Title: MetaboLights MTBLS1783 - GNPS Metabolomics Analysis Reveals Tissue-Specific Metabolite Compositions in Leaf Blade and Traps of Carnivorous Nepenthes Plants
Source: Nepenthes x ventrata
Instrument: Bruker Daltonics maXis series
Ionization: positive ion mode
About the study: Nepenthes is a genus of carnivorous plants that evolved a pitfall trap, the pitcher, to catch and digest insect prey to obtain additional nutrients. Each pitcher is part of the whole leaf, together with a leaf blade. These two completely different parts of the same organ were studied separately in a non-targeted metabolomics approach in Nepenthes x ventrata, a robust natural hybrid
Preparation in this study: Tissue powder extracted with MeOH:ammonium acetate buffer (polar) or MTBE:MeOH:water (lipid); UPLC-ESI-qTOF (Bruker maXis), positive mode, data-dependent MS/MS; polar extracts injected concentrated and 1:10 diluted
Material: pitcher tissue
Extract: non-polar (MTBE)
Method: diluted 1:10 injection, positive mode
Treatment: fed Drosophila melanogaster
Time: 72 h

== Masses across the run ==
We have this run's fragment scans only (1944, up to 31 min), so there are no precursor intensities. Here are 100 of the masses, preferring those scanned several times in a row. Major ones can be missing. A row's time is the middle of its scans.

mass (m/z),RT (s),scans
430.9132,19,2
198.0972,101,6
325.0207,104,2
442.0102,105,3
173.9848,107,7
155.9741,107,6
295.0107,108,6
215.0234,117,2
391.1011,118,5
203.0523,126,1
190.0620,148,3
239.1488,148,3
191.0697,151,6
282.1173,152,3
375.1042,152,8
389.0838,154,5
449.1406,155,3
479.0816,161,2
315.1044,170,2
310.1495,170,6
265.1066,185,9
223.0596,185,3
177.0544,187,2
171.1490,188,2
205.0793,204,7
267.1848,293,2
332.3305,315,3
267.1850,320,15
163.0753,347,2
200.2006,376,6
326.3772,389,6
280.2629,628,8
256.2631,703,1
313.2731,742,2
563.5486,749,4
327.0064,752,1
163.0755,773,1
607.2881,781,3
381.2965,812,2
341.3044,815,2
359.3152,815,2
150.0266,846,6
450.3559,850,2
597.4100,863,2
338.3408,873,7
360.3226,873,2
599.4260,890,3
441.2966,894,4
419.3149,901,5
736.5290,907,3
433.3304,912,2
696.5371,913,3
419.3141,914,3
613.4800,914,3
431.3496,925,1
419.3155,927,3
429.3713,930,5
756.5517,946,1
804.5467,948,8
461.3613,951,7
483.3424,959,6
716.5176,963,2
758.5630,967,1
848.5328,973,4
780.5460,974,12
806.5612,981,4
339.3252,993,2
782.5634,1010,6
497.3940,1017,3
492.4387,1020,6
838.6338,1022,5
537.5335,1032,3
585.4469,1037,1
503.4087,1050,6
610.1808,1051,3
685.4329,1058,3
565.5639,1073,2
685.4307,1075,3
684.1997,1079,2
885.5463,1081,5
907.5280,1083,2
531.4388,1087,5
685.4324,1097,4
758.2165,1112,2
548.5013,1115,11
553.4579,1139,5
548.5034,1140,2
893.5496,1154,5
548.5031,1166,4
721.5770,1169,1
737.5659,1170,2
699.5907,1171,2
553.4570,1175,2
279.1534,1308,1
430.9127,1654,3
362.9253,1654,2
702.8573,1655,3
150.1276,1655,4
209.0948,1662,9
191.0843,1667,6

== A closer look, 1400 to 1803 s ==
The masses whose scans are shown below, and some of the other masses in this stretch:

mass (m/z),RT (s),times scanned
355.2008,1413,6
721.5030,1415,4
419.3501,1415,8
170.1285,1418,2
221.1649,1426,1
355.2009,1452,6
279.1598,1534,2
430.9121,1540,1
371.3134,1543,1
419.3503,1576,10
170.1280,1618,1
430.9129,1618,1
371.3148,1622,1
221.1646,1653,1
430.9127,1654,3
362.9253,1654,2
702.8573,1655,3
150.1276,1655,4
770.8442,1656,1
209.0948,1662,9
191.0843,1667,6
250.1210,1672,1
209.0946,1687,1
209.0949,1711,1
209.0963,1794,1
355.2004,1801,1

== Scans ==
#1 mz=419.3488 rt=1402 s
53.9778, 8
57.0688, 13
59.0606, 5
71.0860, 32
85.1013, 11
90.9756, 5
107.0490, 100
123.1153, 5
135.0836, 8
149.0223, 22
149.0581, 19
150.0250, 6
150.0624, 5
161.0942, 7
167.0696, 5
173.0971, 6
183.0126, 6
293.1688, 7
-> Ion C27H47O3+, likely [M+H]+ of C27H46O3; structure open. Estimated probability 0.95.
Annotated peaks:
167.0696 = C9H11O3+
149.0581 = C9H9O2+
123.1153 = C9H15+
107.0490 = C7H7O+
85.1013 = C6H13+
71.0860 = C5H11+
57.0688 = C4H9+
Ranked candidates for C27H46O3 [M+H]+:
octadecyl 3-(4-hydroxyphenyl)propanoate, CCCCCCCCCCCCCCCCCCOC(=O)CCc1ccc(O)cc1 (0.29)
other (0.71)

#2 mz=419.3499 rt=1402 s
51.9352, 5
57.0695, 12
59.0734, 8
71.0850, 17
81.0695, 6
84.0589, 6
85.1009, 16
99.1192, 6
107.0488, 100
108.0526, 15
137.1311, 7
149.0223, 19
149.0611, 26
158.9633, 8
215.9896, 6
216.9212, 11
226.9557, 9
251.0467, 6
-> Ion C27H47O3+, likely [M+H]+ of C27H46O3; structure open. A better scan would help confirm this. Estimated probability 0.92.
Annotated peaks:
137.1311 = C10H17+
107.0488 = C7H7O+
85.1009 = C6H13+
81.0695 = C6H9+
71.0850 = C5H11+
57.0695 = C4H9+
Ranked candidates for C27H46O3 [M+H]+:
octadecyl 3-(4-hydroxyphenyl)propanoate, CCCCCCCCCCCCCCCCCCOC(=O)CCc1ccc(O)cc1 (0.30)
3-(4-octadecoxyphenyl)propanoic acid, CCCCCCCCCCCCCCCCCCOc1ccc(CCC(=O)O)cc1 (0.03)
other (0.67)

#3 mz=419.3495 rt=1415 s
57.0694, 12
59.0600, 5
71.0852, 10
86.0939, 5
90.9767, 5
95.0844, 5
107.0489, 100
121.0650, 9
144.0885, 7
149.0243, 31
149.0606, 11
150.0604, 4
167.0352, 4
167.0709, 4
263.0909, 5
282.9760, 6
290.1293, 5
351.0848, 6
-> Ion C27H47O3+, likely [M+H]+ of C27H46O3; structure open. Estimated probability 0.93. Likely class: Fatty Acyls. A better scan would help confirm this.
Annotated peaks:
167.0709 = C9H11O3+
121.0650 = C8H9O+
107.0489 = C7H7O+
95.0844 = C7H11+
71.0852 = C5H11+
57.0694 = C4H9+
Ranked candidates for C27H46O3 [M+H]+:
octadecyl 3-(4-hydroxyphenyl)propanoate, CCCCCCCCCCCCCCCCCCOC(=O)CCc1ccc(O)cc1 (0.29)
other (0.71)

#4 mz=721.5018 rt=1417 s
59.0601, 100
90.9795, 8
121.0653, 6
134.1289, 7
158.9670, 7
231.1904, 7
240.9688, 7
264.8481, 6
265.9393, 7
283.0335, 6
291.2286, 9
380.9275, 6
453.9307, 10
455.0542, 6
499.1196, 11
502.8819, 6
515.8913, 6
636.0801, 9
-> By mass alone: 134.1289 C5H16N3O+, 121.0653 C8H9O+, 59.0601 C2H7N2+.

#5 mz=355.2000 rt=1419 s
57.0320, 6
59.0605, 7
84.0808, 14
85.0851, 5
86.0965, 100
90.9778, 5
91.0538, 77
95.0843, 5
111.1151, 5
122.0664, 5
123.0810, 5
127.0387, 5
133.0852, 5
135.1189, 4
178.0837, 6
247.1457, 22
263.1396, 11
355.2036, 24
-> Composition C21H27N2O3+; not identified further. A better scan would help confirm this. Estimated probability 0.92.
Annotated peaks:
355.2036 = precursor
263.1396 = C14H19N2O3+ loss of C7H8
247.1457 = C19H19+ loss of C2H8N2O3
127.0387 = C6H7O3+
123.0810 = C8H11O+
95.0843 = C7H11+
91.0538 = C7H7+
86.0965 = C5H12N+
84.0808 = C5H10N+
59.0605 = C2H7N2+

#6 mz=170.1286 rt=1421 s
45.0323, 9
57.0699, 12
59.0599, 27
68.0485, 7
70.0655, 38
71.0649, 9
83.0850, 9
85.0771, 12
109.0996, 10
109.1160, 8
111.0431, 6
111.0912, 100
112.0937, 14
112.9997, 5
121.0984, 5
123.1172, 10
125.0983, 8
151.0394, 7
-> Ion C8H16N3O+, likely [M+H]+ of C8H15N3O; structure open. A better scan would help confirm this. Estimated probability 0.76.
Annotated peaks:
111.0912 = C6H11N2+ loss of C2H5NO
83.0850 = C6H11+ loss of C2H5N3O
70.0655 = C4H8N+ loss of C4H8N2O
68.0485 = C4H6N+ loss of C4H10N2O
59.0599 = C2H7N2+ loss of C6H9NO
57.0699 = C4H9+ loss of C4H7N3O

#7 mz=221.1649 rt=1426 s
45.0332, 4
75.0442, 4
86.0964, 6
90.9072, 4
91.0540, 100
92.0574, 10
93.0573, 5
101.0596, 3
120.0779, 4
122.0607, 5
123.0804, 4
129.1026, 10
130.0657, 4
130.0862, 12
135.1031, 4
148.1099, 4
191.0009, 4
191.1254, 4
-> Ion formula probably C13H21N2O+. Estimated probability 0.89.
Annotated peaks:
129.1026 = C6H13N2O+ loss of C7H8
123.0804 = C8H11O+ loss of C5H10N2
122.0607 = C7H8NO+ loss of C6H13N
91.0540 = C7H7+ loss of C6H14N2O
86.0964 = C5H12N+ loss of C8H9NO
45.0332 = C2H5O+ loss of C11H16N2

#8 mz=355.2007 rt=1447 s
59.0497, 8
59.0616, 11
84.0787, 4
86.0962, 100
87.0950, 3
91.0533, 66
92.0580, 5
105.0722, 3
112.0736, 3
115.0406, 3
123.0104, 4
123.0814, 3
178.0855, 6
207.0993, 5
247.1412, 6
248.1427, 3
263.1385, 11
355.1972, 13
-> By mass alone: 86.0962 C5H12N+, 59.0497 C3H7O+. Possible markers: 86.0962 (leucine or isoleucine immonium).

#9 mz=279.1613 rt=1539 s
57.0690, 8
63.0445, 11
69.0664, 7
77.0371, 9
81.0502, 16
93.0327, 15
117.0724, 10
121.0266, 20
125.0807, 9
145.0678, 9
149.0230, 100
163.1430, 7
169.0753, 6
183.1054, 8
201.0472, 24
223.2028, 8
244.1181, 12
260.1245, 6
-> Candidate ion formulas, none certain: C13H27O4S+ 0.14. By mass alone: 63.0445 C2H7O2+, 57.0690 C4H9+.

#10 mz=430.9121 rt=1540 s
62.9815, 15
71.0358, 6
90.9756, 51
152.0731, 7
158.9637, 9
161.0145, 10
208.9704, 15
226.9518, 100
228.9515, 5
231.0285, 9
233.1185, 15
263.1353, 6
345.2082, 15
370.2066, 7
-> Reads as salt cluster ion. Estimated probability 0.80.

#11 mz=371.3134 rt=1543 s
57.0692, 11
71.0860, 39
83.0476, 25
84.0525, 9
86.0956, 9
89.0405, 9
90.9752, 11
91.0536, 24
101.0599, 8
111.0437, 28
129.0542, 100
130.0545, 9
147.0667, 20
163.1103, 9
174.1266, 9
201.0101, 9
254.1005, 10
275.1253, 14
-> Composition C22H43O4+; not identified further. Estimated probability 0.99.
Annotated peaks:
163.1103 = C11H15O+
129.0542 = C6H9O3+
111.0437 = C6H7O2+
101.0599 = C5H9O2+
91.0536 = C7H7+
71.0860 = C5H11+
57.0692 = C4H9+

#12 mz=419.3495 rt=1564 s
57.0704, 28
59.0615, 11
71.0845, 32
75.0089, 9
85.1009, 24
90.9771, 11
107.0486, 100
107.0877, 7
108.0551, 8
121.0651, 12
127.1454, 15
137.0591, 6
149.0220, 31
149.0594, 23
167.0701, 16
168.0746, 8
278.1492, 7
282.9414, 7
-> Ion C27H47O3+, likely [M+H]+ of C27H46O3; structure open. Estimated probability 0.96.
Annotated peaks:
167.0701 = C9H11O3+
149.0594 = C9H9O2+
137.0591 = C8H9O2+
121.0651 = C8H9O+
107.0486 = C7H7O+
85.1009 = C6H13+
71.0845 = C5H11+
57.0704 = C4H9+
Ranked candidates for C27H46O3 [M+H]+:
octadecyl 3-(4-hydroxyphenyl)propanoate, CCCCCCCCCCCCCCCCCCOC(=O)CCc1ccc(O)cc1 (0.34)
3-(4-octadecoxyphenyl)propanoic acid, CCCCCCCCCCCCCCCCCCOc1ccc(CCC(=O)O)cc1 (0.04)
other (0.62)

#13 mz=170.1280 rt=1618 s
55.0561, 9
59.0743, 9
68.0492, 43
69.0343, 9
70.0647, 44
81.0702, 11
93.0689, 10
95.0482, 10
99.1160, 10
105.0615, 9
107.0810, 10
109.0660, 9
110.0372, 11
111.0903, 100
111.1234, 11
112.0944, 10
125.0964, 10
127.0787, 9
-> Ion C8H16N3O+, likely [M+H]+ of C8H15N3O; structure open. Estimated probability 0.94.
Annotated peaks:
111.0903 = C6H11N2+ loss of C2H5NO
99.1160 = C7H15+ loss of CHN3O
95.0482 = C6H7O+ loss of C2H9N3
93.0689 = C7H9+ loss of CH7N3O
81.0702 = C6H9+ loss of C2H7N3O
70.0647 = C4H8N+ loss of C4H8N2O
69.0343 = C4H5O+ loss of C4H11N3
68.0492 = C4H6N+ loss of C4H10N2O

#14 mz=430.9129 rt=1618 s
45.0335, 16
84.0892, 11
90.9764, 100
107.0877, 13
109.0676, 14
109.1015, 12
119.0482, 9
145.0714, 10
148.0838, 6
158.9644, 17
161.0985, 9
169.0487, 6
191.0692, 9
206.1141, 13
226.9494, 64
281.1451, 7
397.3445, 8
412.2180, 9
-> By mass alone: 109.1015 C8H13+, 45.0335 C2H5O+.

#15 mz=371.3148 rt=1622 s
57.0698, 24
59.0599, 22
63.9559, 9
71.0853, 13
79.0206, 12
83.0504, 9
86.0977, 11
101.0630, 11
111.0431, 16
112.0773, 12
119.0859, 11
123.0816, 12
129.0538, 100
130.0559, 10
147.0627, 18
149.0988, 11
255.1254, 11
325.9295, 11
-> By mass alone: 119.0859 C9H11+, 71.0853 C5H11+, 59.0599 C2H7N2+, 57.0698 C4H9+.

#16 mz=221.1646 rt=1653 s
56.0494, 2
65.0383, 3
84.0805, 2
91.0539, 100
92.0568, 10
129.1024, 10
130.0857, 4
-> Ion formula probably C13H21N2O+. Estimated probability 0.89.
Annotated peaks:
129.1024 = C6H13N2O+ loss of C7H8
91.0539 = C7H7+ loss of C6H14N2O

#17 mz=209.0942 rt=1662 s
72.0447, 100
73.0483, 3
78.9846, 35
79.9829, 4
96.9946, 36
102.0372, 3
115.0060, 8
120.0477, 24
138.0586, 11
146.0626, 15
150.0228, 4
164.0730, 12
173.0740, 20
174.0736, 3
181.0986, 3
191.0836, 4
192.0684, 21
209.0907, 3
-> Ion C7H17N2O3S+, likely [M+H]+ of C7H16N2O3S; structure open. Estimated probability 0.95.
Annotated peaks:
192.0684 = C7H14NO3S+ loss of NH3
191.0836 = C7H15N2O2S+ loss of H2O
173.0740 = C7H13N2OS+ loss of 2 H2O
164.0730 = C6H14NO2S+ loss of CH3NO
146.0626 = C6H12NOS+ loss of CH5NO2
138.0586 = C4H12NO2S+ loss of C3H5NO
120.0477 = C4H10NOS+ loss of C3H7NO2
96.9946 = CH5O3S+ loss of C6H12N2
78.9846 = CH3O2S+ loss of C6H14N2O
72.0447 = C3H6NO+ loss of C4H11NO2S

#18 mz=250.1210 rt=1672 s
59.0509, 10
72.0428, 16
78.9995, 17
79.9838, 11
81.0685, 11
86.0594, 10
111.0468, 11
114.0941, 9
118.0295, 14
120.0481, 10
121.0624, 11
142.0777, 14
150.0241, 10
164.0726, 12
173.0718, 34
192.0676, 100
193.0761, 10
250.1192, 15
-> Composition C9H20N3O3S+; not identified further. Another ion of the same compound would help confirm this. Estimated probability 0.94.
Annotated peaks:
250.1192 = precursor
192.0676 = C7H14NO3S+ loss of C2H6N2
164.0726 = C6H14NO2S+ loss of C3H6N2O
121.0624 = C6H7N3+•
120.0481 = C4H10NOS+ loss of C5H10N2O2
118.0295 = C7H4NO+
86.0594 = C4H8NO+ loss of C5H12N2O2S
81.0685 = C6H9+ loss of C3H11N3O3S

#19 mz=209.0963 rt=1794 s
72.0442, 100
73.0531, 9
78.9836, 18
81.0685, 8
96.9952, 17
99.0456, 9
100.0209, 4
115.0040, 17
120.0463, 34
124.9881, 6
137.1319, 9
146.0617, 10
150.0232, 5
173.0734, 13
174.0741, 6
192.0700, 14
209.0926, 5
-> Ion C7H17N2O3S+, likely [M+H]+ of C7H16N2O3S; structure open. Estimated probability 0.92.
Annotated peaks:
209.0926 = precursor
173.0734 = C7H13N2OS+ loss of 2 H2O
120.0463 = C4H10NOS+ loss of C3H7NO2
96.9952 = CH5O3S+ loss of C6H12N2
81.0685 = C6H9+
78.9836 = CH3O2S+ loss of C6H14N2O
72.0442 = C3H6NO+ loss of C4H11NO2S

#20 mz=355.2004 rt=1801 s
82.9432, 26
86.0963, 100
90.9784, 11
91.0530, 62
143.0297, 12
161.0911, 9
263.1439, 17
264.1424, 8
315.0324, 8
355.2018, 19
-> By mass alone: 161.0911 C6H13N2O3+, 86.0963 C5H12N+. Possible markers: 86.0963 (leucine or isoleucine immonium).

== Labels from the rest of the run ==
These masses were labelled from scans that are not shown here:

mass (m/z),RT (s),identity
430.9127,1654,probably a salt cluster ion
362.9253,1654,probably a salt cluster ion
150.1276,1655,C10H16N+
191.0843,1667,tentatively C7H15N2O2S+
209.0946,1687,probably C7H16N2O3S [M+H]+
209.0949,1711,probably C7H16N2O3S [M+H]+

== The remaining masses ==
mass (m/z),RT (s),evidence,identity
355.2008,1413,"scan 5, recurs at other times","probably C21H27N2O3+ (perhaps background, or a peak's tail)"
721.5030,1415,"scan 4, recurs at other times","not assigned (perhaps background, or a peak's tail)"
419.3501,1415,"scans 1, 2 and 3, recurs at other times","probably C27H46O3 [M+H]+ (perhaps background, or a peak's tail)"
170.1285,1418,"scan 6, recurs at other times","probably C8H15N3O [M+H]+ (perhaps background, or a peak's tail)"
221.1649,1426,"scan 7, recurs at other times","tentatively C13H21N2O+ (perhaps background, or a peak's tail)"
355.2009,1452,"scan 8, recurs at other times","not assigned (perhaps background, or a peak's tail)"
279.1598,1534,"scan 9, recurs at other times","not assigned (perhaps background, or a peak's tail)"
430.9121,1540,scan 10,probably a salt cluster ion
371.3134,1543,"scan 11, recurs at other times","C22H43O4+ (perhaps background, or a peak's tail)"
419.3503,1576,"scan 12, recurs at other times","probably C27H46O3 [M+H]+ (perhaps background, or a peak's tail)"
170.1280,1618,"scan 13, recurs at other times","probably C8H15N3O [M+H]+ (perhaps background, or a peak's tail)"
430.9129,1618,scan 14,not assigned
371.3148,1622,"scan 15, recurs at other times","not assigned (perhaps background, or a peak's tail)"
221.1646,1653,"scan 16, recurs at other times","tentatively C13H21N2O+ (perhaps background, or a peak's tail)"
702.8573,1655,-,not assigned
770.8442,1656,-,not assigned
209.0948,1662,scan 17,probably C7H16N2O3S [M+H]+
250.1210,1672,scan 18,probably C9H20N3O3S+
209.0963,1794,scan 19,probably C7H16N2O3S [M+H]+
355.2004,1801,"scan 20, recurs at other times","not assigned (perhaps background, or a peak's tail)"